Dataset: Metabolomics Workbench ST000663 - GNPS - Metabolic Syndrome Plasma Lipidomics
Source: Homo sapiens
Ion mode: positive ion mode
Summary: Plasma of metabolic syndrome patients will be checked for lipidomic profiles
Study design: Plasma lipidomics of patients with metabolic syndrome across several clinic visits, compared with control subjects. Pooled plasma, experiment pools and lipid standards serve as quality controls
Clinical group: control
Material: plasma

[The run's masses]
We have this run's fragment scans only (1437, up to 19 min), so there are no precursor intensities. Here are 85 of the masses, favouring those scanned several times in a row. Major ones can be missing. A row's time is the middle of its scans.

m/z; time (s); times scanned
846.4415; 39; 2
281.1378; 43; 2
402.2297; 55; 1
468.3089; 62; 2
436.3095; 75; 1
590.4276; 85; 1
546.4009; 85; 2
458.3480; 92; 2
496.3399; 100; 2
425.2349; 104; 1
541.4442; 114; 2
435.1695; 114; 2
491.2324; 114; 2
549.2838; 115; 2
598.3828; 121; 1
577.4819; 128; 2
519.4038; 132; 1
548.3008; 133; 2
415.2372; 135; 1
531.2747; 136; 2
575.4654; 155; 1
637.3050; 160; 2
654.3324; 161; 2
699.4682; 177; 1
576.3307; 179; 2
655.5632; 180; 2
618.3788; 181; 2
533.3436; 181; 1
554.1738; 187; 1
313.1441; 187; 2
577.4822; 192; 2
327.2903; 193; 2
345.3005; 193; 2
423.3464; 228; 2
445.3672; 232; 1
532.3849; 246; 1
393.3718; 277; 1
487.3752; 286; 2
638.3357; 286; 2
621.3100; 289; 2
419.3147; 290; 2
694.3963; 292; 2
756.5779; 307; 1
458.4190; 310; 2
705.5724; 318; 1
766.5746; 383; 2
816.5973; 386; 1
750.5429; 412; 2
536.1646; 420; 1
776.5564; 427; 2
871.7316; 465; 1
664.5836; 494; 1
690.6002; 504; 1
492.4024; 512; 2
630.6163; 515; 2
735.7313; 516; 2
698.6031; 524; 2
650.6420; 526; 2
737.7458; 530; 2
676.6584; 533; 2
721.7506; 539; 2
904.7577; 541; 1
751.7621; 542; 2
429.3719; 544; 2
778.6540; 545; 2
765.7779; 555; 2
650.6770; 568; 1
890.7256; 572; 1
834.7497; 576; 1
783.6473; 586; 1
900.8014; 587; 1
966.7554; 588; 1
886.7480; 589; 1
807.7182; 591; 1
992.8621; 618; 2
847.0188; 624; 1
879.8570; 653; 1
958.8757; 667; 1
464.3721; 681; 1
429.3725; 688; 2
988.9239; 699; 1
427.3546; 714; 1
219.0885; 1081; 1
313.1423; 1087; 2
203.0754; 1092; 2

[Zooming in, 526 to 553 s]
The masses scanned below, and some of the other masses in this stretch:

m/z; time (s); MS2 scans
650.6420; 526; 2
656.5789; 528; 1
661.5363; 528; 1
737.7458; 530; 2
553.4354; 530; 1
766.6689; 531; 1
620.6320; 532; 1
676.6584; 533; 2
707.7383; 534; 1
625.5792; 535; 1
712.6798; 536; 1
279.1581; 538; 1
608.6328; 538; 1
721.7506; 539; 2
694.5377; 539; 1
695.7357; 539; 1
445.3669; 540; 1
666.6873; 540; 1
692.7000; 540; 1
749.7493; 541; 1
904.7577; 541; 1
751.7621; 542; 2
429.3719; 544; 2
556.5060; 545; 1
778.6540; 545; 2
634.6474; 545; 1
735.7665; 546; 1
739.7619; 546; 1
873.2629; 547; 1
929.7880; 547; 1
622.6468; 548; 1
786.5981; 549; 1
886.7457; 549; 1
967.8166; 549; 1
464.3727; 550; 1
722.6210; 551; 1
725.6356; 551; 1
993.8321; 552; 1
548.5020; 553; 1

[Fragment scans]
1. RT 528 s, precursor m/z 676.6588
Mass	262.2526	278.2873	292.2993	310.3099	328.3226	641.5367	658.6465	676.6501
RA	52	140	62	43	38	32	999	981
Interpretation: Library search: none. Formula candidates: C44H86NO3+, score 0.96. The first would be C44H85NO3 as [M+H]+.

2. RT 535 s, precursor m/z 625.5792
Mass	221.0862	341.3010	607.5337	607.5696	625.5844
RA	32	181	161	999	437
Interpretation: Best ion formula, uncertain: C39H77O5+.

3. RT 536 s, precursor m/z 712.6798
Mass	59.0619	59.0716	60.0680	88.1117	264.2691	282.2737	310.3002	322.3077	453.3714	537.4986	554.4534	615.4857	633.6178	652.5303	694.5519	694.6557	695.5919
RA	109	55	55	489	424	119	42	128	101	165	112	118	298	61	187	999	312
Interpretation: Best ion formula, uncertain: C44H90NO5+.

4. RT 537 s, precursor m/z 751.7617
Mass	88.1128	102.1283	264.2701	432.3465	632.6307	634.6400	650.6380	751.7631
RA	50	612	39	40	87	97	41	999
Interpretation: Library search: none. Formula candidates: C48H99N2O3+, score 0.14. Small ions: 102.1283 C6H16N+, 88.1128 C5H14N+.

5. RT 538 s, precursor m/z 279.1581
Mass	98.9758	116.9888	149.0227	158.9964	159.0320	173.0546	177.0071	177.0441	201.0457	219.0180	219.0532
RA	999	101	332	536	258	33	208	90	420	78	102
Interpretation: Probably not a sample metabolite as such: calcium adduct ion, CaC10H27N2O4+. Confidence 0.73.

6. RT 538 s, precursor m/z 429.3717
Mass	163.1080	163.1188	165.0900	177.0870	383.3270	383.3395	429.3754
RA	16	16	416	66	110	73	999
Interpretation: The ion is C29H49O2+. This scan alone may not settle the call. Confidence 0.94.

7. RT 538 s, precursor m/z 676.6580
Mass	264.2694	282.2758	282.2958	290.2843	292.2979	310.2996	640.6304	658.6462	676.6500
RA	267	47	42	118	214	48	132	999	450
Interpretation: Tentatively the lipid Cer 44:2;O2 (C44H85NO3, [M+H]+). This scan alone may not settle the call. Confidence 0.54.

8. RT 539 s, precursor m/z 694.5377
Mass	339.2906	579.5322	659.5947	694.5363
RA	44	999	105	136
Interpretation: Best ion formula, uncertain: C37H77NO8P+.

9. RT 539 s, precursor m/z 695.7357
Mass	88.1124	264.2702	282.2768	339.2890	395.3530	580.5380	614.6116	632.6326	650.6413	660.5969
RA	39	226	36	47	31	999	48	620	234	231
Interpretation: Likely inorganic or metal-containing ion. Confidence 0.80.

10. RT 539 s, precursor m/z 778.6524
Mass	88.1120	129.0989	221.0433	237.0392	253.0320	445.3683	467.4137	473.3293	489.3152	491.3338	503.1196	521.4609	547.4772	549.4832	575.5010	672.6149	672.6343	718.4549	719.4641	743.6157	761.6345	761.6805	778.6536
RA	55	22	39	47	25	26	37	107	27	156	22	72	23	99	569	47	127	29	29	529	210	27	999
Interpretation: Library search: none. No confident formula. Neutral losses: H2O + NH3 to 743.6157. Small ions: 88.1120 C5H14N+.

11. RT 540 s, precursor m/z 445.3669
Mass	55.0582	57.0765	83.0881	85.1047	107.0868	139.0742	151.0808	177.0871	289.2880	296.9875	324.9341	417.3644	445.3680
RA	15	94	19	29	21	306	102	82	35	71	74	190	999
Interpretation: Best ion formula, uncertain: C29H49O3+. This scan alone may not settle the call.

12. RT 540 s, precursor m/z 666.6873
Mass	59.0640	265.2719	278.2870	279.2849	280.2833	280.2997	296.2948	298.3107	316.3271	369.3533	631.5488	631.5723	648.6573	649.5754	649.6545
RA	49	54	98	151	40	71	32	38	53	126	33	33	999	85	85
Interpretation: Likely inorganic or metal-containing ion. This scan alone may not settle the call. Confidence 0.77.

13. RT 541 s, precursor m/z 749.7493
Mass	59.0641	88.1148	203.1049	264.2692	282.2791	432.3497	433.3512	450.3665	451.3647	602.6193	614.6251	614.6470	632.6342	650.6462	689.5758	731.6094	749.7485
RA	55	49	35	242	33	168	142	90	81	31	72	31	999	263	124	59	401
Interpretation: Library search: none. Formula candidates: C48H97N2O3+, score 0.09.

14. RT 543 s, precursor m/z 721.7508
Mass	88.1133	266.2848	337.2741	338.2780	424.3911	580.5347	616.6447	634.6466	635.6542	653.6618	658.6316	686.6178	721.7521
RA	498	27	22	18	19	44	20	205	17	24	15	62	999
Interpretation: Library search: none. Formula candidates: C47H97N2O2+, score 0.20. Small ions: 88.1133 C5H14N+.

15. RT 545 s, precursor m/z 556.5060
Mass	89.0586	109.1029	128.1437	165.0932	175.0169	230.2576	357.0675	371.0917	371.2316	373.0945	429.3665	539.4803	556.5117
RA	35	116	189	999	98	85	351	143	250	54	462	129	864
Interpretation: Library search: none. No confident formula. Neutral losses: NH3 to 539.4803. Small ions: 128.1437 C8H18N+.

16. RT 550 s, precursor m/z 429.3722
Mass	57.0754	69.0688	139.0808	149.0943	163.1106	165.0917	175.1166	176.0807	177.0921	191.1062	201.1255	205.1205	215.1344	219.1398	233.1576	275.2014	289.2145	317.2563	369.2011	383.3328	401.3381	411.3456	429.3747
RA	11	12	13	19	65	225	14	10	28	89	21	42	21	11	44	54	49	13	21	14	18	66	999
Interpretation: The ion is C29H49O2+. This scan alone may not settle the call. Confidence 0.97.

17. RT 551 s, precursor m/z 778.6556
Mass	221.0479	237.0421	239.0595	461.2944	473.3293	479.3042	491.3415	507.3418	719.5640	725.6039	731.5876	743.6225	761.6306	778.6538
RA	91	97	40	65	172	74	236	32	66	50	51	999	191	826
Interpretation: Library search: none. No confident formula. Neutral losses: NH3 to 761.6306, H2O + NH3 to 743.6225.

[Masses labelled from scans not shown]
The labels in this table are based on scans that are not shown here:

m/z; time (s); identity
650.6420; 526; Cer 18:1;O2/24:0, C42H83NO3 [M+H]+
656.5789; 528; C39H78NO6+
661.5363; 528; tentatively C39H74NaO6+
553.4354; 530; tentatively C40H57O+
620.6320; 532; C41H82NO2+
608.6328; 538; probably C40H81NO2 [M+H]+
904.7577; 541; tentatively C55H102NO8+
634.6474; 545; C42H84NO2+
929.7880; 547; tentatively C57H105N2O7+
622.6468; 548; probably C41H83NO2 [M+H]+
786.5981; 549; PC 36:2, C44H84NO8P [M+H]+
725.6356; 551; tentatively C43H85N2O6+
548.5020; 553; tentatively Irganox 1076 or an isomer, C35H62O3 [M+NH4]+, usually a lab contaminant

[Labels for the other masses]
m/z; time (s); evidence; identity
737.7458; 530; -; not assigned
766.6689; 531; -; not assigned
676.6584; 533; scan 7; tentatively Cer 44:2;O2, C44H85NO3 [M+H]+
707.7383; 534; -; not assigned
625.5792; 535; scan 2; tentatively C39H77O5+
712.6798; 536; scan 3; tentatively C44H90NO5+
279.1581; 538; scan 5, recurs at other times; probably a calcium adduct ion (perhaps background, or a peak's tail)
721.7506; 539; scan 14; not assigned
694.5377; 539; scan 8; tentatively C37H77NO8P+
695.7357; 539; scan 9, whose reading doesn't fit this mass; not assigned
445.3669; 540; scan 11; tentatively C29H49O3+
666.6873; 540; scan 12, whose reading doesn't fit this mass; not assigned
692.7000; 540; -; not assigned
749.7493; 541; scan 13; not assigned
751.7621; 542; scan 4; not assigned
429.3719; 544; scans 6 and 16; probably C29H49O2+
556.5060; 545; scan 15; not assigned
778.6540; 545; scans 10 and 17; not assigned
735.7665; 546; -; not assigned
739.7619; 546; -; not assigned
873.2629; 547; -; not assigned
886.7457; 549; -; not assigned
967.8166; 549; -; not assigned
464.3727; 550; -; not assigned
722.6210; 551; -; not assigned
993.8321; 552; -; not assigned